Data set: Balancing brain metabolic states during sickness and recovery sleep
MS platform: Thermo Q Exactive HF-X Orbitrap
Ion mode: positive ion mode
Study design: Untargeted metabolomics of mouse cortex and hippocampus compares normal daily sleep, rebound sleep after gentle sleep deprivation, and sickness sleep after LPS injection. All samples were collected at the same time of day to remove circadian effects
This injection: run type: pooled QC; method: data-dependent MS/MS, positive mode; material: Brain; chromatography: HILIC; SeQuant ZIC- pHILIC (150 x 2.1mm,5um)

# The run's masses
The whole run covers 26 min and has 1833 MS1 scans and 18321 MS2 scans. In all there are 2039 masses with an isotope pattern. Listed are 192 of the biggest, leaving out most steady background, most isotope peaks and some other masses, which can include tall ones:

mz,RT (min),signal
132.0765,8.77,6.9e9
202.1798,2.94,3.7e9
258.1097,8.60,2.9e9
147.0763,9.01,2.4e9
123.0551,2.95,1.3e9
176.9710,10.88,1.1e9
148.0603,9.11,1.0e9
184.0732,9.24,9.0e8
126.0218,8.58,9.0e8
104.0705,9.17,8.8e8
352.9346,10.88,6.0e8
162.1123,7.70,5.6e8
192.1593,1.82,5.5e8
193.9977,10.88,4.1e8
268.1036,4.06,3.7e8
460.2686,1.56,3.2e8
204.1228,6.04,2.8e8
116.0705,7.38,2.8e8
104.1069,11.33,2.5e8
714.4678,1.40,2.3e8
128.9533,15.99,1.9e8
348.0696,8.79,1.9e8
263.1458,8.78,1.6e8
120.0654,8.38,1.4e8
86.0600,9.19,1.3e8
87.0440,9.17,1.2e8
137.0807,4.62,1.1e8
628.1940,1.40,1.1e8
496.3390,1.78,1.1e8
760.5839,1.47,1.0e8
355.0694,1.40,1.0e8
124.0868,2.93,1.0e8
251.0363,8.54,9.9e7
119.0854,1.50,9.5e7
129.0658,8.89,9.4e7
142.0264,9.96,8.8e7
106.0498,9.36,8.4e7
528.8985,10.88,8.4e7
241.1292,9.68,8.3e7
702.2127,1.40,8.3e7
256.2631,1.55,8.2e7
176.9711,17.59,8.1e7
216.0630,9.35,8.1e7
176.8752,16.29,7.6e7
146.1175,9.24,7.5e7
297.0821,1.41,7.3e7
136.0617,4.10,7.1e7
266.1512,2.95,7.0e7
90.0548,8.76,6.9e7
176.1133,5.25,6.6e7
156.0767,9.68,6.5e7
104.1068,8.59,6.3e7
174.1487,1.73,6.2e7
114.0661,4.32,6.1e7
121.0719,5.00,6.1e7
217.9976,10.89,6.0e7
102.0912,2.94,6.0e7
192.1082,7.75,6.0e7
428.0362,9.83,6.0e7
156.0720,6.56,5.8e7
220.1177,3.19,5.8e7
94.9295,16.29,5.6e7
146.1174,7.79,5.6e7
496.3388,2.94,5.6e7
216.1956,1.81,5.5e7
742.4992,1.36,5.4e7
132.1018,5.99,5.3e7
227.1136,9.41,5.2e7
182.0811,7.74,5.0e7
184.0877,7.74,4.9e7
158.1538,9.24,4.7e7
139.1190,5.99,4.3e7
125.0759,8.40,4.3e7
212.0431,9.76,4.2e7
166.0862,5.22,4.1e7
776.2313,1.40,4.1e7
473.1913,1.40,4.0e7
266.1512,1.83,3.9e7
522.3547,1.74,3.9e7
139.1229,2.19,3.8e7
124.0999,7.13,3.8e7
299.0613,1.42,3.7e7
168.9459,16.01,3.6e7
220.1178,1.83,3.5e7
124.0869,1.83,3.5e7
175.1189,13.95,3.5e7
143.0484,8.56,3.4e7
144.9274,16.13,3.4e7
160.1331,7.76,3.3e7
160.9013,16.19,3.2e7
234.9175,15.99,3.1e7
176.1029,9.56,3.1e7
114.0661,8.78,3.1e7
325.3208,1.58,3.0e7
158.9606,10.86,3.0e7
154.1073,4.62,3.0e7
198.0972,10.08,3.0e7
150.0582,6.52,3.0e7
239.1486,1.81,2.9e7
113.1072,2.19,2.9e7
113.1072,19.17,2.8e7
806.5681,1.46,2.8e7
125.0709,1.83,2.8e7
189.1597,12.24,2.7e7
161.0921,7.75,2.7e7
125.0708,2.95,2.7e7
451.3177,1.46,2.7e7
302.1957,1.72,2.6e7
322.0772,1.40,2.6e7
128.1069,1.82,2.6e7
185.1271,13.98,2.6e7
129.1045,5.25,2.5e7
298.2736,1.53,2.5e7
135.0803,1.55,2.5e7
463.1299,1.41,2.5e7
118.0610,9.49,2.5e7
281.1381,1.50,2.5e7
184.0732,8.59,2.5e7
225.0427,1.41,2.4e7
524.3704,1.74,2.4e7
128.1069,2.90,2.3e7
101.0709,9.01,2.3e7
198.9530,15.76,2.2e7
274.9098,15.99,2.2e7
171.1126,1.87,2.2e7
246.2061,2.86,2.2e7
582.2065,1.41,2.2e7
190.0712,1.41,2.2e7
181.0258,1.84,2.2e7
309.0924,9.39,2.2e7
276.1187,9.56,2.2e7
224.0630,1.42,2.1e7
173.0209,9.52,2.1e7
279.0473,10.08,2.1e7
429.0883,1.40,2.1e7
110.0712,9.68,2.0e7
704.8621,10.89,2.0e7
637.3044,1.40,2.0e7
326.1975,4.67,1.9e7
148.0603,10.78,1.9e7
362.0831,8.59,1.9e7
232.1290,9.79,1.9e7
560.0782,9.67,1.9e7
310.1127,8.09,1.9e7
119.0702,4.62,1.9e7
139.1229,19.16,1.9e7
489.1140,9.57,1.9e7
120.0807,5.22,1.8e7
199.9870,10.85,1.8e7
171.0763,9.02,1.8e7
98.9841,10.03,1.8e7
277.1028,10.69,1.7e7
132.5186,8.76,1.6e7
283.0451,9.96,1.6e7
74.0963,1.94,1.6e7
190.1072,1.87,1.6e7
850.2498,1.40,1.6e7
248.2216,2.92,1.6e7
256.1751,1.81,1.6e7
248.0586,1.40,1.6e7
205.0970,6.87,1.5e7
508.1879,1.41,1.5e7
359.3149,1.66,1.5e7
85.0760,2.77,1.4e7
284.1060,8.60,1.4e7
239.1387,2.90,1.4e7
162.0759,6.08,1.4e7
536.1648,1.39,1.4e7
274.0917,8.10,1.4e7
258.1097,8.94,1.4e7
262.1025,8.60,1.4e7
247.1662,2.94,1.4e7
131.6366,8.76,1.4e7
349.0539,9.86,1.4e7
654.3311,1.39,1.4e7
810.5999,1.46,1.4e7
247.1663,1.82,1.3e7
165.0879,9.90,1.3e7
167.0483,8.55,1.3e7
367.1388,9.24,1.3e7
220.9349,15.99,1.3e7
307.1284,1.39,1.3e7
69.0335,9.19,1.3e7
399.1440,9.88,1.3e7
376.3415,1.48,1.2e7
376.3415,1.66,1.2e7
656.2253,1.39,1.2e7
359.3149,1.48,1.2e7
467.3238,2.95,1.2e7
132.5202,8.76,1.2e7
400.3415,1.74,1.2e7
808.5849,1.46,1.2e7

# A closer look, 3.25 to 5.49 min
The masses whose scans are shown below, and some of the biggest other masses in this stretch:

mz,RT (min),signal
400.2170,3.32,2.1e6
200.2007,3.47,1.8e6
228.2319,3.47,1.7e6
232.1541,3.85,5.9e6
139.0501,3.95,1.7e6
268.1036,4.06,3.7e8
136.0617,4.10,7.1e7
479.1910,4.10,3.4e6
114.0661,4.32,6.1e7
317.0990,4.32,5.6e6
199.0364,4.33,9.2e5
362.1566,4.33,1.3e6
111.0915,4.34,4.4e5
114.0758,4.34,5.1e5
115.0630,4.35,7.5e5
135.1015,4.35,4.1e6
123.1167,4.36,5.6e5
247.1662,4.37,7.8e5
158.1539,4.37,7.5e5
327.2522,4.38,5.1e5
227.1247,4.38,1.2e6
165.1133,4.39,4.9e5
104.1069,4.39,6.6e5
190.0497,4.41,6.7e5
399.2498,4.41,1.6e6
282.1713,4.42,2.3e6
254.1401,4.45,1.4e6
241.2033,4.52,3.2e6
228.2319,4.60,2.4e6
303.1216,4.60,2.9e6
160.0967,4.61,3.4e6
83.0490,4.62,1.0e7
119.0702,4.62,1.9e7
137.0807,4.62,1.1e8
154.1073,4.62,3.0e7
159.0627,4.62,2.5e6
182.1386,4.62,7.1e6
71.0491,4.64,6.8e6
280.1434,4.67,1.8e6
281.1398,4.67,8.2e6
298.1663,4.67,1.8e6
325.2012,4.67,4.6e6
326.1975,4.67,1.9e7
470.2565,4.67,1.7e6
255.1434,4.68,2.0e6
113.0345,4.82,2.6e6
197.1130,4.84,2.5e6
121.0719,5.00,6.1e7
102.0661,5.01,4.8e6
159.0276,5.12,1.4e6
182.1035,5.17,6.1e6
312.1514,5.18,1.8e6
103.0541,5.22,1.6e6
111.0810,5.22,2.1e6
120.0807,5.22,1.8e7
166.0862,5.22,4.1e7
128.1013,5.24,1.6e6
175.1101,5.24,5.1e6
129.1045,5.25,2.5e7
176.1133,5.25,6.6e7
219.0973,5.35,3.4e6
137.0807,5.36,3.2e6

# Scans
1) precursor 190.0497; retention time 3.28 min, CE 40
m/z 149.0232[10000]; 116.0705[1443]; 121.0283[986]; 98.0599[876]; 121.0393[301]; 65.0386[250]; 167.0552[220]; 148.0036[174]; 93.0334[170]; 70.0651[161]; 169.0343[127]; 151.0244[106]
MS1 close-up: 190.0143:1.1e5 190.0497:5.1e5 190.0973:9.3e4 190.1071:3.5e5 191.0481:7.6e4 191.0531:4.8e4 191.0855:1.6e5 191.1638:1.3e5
Tentative composition C10H8NO3+. The spectrum may be mixed.
Peak assignments:
121.0283: C7H5O2+ loss of C3H3NO
149.0232: C8H5O3+ loss of C2H3N

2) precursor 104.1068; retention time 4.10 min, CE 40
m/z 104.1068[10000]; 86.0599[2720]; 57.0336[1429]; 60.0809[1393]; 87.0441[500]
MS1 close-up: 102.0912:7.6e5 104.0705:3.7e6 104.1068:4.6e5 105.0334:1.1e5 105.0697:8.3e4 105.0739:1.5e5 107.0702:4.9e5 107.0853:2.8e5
Ion formula C5H14NO+; adduct and structure open. The spectrum may be mixed.

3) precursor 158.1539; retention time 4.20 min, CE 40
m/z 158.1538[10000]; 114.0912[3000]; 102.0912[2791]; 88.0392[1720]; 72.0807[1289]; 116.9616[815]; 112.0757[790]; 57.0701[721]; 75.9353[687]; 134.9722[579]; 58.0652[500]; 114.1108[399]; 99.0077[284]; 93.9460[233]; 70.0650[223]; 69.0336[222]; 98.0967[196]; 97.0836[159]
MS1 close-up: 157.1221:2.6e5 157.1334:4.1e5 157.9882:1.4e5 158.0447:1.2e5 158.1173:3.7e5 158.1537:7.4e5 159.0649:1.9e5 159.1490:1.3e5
C9H20NO+; most likely C9H19NO as [M+H]+. No structure assigned.
Peak assignments:
57.0701: C4H9+ loss of C5H11NO
58.0652: C3H8N+ loss of C6H12O
69.0336: C4H5O+
70.0650: C4H8N+ loss of C5H12O
72.0807: C4H10N+ loss of C5H10O
98.0967: C6H12N+ loss of C3H8O
102.0912: C5H12NO+ loss of C4H8
114.0912: C6H12NO+ loss of C3H8
158.1538: C9H20NO+ precursor

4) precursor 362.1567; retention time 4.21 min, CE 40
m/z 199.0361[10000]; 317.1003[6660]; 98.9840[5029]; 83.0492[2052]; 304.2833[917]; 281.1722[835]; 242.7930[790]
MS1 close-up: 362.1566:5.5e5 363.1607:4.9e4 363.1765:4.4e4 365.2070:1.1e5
Tentative formulas, best first: C12H29NO9P+ 0.38. Low-mass fragments fit 83.0492 C5H7O+.

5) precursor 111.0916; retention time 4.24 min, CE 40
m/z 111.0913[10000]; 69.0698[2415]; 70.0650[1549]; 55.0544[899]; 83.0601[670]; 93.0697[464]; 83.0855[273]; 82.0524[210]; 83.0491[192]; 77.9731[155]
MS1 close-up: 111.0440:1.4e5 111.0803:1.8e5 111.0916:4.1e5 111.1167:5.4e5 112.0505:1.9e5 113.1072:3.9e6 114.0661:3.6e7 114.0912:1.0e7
Ion formula C6H11N2+; adduct and structure open.
Peak assignments:
55.0544: C4H7+ loss of C2H4N2
69.0698: C5H9+ loss of CH2N2
70.0650: C4H8N+ loss of C2H3N
83.0601: C4H7N2+ loss of C2H4
111.0913: C6H11N2+ precursor

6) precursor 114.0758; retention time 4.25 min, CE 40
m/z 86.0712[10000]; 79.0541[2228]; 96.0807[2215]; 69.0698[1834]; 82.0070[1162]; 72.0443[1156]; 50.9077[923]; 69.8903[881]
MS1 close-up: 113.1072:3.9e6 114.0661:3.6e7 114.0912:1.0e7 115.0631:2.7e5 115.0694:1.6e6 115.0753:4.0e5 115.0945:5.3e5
Low-mass fragments fit 86.0712 C3H8N3+. The spectrum may be mixed.

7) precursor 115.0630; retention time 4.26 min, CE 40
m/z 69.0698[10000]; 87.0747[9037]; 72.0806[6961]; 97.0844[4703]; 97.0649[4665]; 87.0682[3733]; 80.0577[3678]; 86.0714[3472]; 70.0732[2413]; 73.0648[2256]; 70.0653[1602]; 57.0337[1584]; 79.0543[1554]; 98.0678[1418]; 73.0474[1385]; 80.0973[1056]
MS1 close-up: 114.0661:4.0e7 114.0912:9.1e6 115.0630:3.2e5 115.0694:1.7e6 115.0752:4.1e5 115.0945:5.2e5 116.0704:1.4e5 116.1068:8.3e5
Mass differences fit CO to 87.0682. Low-mass fragments fit 73.0648 C4H9O+, 70.0653 C4H8N+, 69.0698 C5H9+, 57.0337 C3H5O+. Commonly read as 70.0653 (proline immonium), though other structures fit. The spectrum may be mixed.

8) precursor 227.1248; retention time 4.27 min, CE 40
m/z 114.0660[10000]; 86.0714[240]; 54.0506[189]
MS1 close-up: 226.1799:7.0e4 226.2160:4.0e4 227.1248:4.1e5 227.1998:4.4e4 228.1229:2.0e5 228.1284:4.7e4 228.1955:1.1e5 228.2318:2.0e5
Ion formula C8H15N6O2+; adduct and structure open. A better scan would help confirm this.
Peak assignments:
114.0660: C4H8N3O+ loss of C4H7N3O

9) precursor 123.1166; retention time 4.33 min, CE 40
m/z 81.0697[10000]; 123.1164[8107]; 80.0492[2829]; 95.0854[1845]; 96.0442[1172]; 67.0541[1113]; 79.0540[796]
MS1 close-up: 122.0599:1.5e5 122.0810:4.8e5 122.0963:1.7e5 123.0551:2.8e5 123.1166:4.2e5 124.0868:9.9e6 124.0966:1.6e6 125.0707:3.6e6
Ion formula C9H15+; adduct and structure open.
Peak assignments:
67.0541: C5H7+ loss of C4H8
79.0540: C6H7+ loss of C3H8
81.0697: C6H9+ loss of C3H6
95.0854: C7H11+ loss of C2H4
123.1164: C9H15+ precursor

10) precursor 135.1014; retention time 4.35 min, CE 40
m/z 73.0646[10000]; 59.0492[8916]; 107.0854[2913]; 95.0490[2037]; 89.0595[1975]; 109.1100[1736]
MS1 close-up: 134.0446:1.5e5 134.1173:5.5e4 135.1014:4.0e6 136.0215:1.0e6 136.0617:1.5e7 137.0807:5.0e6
[M+H]+ of C6H14O3; a weak lead is 2-(2-Ethoxyethoxy)ethanol, CCOCCOCCO or something close to it.
Chance of each structure for C6H14O3 [M+H]+:
2-(2-Ethoxyethoxy)ethanol, CCOCCOCCO 0.44
not listed 0.56
Peak assignments:
59.0492: C3H7O+ loss of C3H8O2
73.0646: C4H9O+ loss of C2H6O2
89.0595: C4H9O2+ loss of C2H6O

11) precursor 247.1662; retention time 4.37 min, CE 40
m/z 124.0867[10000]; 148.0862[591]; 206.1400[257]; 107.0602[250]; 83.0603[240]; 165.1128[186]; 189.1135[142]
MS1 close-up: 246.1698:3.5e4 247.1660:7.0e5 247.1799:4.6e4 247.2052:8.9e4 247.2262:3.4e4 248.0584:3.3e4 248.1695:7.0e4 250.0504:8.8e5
Tentative composition C12H19N6+.
Peak assignments:
124.0867: C6H10N3+ loss of C6H9N3
148.0862: C8H10N3+ loss of C4H9N3

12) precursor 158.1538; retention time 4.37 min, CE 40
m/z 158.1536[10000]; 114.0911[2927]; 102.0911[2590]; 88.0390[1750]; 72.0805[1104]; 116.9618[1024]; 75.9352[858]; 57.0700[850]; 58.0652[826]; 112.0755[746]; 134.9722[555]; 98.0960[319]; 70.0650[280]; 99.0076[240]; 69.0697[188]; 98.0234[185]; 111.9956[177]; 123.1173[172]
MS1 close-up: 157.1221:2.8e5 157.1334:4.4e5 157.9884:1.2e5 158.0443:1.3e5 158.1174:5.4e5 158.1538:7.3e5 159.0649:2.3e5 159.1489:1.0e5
C9H20NO+; most likely C9H19NO as [M+H]+. No structure assigned. The spectrum may be mixed.
Peak assignments:
57.0700: C4H9+ loss of C5H11NO
58.0652: C3H8N+ loss of C6H12O
69.0697: C5H9+ loss of C4H11NO
70.0650: C4H8N+ loss of C5H12O
72.0805: C4H10N+ loss of C5H10O
98.0960: C6H12N+ loss of C3H8O
102.0911: C5H12NO+ loss of C4H8
114.0911: C6H12NO+ loss of C3H8
123.1173: C9H15+ loss of H2O + NH3
158.1536: C9H20NO+ precursor

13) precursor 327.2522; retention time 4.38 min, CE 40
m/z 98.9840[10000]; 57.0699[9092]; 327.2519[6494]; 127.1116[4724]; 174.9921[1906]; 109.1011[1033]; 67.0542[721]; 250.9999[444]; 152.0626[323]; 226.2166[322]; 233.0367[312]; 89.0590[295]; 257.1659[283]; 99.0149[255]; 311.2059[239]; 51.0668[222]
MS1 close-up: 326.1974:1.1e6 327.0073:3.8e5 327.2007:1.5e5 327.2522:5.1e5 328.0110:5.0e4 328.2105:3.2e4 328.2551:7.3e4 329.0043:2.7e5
Ion formula C19H35O4+; adduct and structure open. May be an in-source fragment. The spectrum may be mixed.
Peak assignments:
57.0699: C4H9+
67.0542: C5H7+
109.1011: C8H13+
127.1116: C8H15O+
327.2519: C19H35O4+ precursor

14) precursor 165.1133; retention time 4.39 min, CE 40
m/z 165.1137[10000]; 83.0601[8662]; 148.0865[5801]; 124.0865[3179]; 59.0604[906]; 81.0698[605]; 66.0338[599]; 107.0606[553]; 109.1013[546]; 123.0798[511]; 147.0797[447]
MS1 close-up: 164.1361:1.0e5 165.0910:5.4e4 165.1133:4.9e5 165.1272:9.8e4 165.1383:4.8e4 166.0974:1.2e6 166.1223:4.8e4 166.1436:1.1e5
Ion formula C8H13N4+; adduct and structure open.
Peak assignments:
59.0604: C2H7N2+ loss of C6H6N2
66.0338: C4H4N+ loss of C4H9N3
81.0698: C6H9+ loss of C2H4N4
83.0601: C4H7N2+ loss of C4H6N2
107.0606: C6H7N2+ loss of C2H6N2
124.0865: C6H10N3+ loss of C2H3N
148.0865: C8H10N3+ loss of NH3
165.1137: C8H13N4+ precursor

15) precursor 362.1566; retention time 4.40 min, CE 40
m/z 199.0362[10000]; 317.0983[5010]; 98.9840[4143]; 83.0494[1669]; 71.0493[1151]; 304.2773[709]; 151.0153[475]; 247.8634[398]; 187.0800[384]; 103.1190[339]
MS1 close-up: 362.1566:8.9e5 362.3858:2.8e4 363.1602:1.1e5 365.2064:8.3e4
Tentative formulas, best first: C12H29NO9P+ 0.48. Mass differences fit C2H7N to 317.0983. Low-mass fragments fit 83.0494 C5H7O+, 71.0493 C4H7O+.

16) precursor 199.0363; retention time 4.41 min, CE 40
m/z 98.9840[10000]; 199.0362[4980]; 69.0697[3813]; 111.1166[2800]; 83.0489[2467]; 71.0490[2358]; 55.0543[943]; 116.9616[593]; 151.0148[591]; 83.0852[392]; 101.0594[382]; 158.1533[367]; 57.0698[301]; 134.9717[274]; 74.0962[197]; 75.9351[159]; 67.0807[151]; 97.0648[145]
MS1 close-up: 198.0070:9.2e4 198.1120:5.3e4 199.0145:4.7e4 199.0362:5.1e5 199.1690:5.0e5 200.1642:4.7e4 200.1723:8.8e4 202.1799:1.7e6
C5H12O6P+; most likely C5H11O6P as [M+H]+. No structure assigned. The spectrum may be mixed.
Chance of each structure:
2-C-Methylerythritol 4-phosphate, CC(O)(CO)C(O)COP(=O)(O)O as [M+H-H2O]+ 0.06
CC1(CO)OP(=O)(O)OCC1O as [M+H]+ 0.05
O=P1(O)OCC(CO)(CO)CO1 as [M+H]+ 0.04
O=P(O)(O)OCC1(CO)COC1 as [M+H]+ (in silico) 0.03
not listed 0.82
Peak assignments:
55.0543: C4H7+ loss of CH5O6P
69.0697: C5H9+ loss of H3O6P
71.0490: C4H7O+ loss of CH5O5P
83.0489: C5H7O+
98.9840: H4O4P+ loss of C5H8O2
151.0148: C4H8O4P+ loss of CH4O2
199.0362: C5H12O6P+ precursor

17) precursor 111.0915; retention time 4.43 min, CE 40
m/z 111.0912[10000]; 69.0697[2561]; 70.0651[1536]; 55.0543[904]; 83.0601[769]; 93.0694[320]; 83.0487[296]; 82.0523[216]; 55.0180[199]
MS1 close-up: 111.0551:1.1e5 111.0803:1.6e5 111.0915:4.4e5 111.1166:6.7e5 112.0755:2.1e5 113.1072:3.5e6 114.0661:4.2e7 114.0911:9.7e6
Ion formula C6H11N2+; adduct and structure open.
Peak assignments:
55.0543: C4H7+ loss of C2H4N2
69.0697: C5H9+ loss of CH2N2
70.0651: C4H8N+ loss of C2H3N
83.0601: C4H7N2+ loss of C2H4
111.0912: C6H11N2+ precursor

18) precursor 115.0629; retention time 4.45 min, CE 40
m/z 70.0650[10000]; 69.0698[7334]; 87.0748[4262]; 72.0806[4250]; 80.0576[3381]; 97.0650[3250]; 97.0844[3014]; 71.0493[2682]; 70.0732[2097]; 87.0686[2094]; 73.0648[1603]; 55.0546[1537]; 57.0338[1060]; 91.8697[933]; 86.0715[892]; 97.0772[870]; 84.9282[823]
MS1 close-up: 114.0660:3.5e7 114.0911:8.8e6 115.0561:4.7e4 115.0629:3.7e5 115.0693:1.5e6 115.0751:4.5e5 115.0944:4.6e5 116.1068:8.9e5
Low-mass fragments fit 73.0648 C4H9O+, 71.0493 C4H7O+, 70.0650 C4H8N+, 69.0698 C5H9+, 57.0338 C3H5O+, 55.0546 C4H7+. Commonly read as 70.0650 (proline immonium), though other structures fit. The spectrum may be mixed.

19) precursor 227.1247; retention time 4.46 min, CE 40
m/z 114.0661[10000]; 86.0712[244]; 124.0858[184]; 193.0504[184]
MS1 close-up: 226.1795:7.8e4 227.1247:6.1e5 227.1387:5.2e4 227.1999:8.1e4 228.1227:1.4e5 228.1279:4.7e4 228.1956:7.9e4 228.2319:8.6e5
Ion formula C8H15N6O2+; adduct and structure open.
Peak assignments:
114.0661: C4H8N3O+ loss of C4H7N3O

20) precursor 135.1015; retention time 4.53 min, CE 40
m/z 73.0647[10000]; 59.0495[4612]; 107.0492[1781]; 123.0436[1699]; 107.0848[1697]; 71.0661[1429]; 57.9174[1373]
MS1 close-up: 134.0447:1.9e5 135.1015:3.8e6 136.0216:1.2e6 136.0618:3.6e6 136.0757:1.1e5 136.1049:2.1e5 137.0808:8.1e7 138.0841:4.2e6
C6H15O3+; most likely C6H14O3 as [M+H]+. No structure assigned.
Chance of each structure for C6H14O3 [M+H]+:
1,2,6-Hexanetriol, OCCCCC(O)CO 0.44
Diglyme, COCCOCCOC 0.18
2-(2-Ethoxyethoxy)ethanol, CCOCCOCCO 0.05
not listed 0.33
Peak assignments:
59.0495: C3H7O+ loss of C3H8O2
73.0647: C4H9O+ loss of C2H6O2

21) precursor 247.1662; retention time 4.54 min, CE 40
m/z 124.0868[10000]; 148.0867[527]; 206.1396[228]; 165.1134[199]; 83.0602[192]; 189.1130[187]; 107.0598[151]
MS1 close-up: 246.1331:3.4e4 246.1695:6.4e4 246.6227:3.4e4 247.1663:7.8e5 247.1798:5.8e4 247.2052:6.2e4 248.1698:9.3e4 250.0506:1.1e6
Tentative composition C12H19N6+.
Peak assignments:
124.0868: C6H10N3+ loss of C6H9N3
148.0867: C8H10N3+ loss of C4H9N3

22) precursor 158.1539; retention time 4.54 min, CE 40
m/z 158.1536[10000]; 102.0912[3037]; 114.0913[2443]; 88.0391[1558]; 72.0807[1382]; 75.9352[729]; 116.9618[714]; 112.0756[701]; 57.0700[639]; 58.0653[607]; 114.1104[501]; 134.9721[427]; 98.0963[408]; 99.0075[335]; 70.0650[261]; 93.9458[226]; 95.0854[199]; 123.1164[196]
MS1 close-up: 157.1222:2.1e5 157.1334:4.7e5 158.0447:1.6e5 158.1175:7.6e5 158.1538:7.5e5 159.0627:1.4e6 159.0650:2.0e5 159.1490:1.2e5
C9H20NO+; most likely C9H19NO as [M+H]+. No structure assigned. The spectrum may be mixed.
Peak assignments:
57.0700: C4H9+ loss of C5H11NO
58.0653: C3H8N+ loss of C6H12O
70.0650: C4H8N+ loss of C5H12O
72.0807: C4H10N+ loss of C5H10O
95.0854: C7H11+
98.0963: C6H12N+ loss of C3H8O
102.0912: C5H12NO+ loss of C4H8
114.0913: C6H12NO+ loss of C3H8
123.1164: C9H15+ loss of H2O + NH3
158.1536: C9H20NO+ precursor

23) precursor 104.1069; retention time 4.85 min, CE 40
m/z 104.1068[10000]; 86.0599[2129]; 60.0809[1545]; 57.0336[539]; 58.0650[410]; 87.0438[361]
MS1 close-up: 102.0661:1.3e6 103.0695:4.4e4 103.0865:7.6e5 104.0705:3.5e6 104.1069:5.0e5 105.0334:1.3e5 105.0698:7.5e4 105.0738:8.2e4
Ion formula C5H14NO+; adduct and structure open. The spectrum may be mixed.
Peak assignments:
57.0336: C3H5O+
58.0650: C3H8N+ loss of C2H6O
60.0809: C3H10N+ loss of C2H4O
104.1068: C5H14NO+ precursor

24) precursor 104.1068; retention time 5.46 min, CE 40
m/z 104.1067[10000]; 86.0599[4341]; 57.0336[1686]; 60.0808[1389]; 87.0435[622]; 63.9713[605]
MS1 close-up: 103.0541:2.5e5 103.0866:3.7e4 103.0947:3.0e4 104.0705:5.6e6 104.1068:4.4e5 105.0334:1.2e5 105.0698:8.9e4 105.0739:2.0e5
Ion formula C5H14NO+; adduct and structure open. The spectrum may be mixed.

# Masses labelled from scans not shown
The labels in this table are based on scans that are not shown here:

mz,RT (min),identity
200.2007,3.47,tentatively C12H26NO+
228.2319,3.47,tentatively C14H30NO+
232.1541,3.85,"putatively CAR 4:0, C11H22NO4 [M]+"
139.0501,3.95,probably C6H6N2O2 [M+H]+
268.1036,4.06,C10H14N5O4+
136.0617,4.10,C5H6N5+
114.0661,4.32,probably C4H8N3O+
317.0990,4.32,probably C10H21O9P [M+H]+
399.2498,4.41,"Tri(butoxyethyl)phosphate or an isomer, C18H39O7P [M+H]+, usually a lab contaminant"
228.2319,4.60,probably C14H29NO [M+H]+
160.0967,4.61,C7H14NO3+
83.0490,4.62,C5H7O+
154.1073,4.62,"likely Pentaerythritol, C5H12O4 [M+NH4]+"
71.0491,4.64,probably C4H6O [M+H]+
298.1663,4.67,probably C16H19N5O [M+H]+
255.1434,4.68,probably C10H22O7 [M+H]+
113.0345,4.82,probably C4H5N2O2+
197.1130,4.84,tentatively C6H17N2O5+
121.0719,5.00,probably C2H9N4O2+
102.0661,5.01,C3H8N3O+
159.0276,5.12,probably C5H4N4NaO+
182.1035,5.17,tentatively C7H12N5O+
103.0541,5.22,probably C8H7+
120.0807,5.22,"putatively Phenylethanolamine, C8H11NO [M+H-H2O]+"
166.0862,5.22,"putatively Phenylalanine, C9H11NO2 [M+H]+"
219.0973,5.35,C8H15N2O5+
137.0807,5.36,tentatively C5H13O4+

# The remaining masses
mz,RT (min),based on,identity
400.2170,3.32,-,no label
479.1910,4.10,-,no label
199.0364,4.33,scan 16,probably C5H11O6P [M+H]+ (the spectrum may be mixed)
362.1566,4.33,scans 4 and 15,no label
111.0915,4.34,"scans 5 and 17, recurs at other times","C6H11N2+ (perhaps background, or a peak's tail)"
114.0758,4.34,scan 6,no label
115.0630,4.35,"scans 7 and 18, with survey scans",probably an isotope peak of 114.0661
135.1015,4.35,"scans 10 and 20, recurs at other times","tentatively 2-(2-Ethoxyethoxy)ethanol or an isomer, C6H14O3 [M+H]+, usually a lab contaminant (perhaps background, or a peak's tail)"
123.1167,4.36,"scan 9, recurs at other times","C9H15+ (perhaps background, or a peak's tail)"
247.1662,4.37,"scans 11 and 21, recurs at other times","tentatively C12H19N6+ (perhaps background, or a peak's tail)"
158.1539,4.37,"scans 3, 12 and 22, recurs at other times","probably C9H19NO [M+H]+ (perhaps background, or a peak's tail)"
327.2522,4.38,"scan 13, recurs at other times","probably C19H35O4+ (the spectrum may be mixed) (perhaps background, or a peak's tail)"
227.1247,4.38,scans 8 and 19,probably C8H15N6O2+
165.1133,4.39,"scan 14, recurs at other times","C8H13N4+ (perhaps background, or a peak's tail)"
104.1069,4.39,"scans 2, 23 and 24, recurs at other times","probably C5H14NO+ (the spectrum may be mixed) (perhaps background, or a peak's tail)"
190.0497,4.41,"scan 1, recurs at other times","tentatively C10H8NO3+ (the spectrum may be mixed) (perhaps background, or a peak's tail)"
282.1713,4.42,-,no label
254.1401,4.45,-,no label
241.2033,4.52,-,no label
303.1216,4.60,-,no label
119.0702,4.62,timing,probably [M+H-H2O]+ of the molecule that gives 154.1073 (likely Pentaerythritol)
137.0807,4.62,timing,probably [M+H]+ of the molecule that gives 154.1073 (likely Pentaerythritol)
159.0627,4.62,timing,probably [M+Na]+ of the molecule that gives 154.1073 (likely Pentaerythritol)
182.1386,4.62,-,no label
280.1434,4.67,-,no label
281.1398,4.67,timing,probably [M+H-NH3]+ of the molecule that gives 298.1663 (C16H19N5O)
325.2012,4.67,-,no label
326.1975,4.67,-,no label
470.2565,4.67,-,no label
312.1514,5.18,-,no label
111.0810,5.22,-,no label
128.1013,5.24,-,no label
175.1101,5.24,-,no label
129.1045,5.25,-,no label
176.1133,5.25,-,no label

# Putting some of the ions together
- At 4.62 min, 4 masses probably come from one molecule, likely Pentaerythritol (C5H12O4): 154.1073 [M+NH4]+, 137.0807 [M+H]+, 159.0627 [M+Na]+ and 119.0702 [M+H-H2O]+.
- At 4.67 min, 2 masses probably come from one molecule, C16H19N5O: 298.1663 [M+H]+ and 281.1398 [M+H-NH3]+.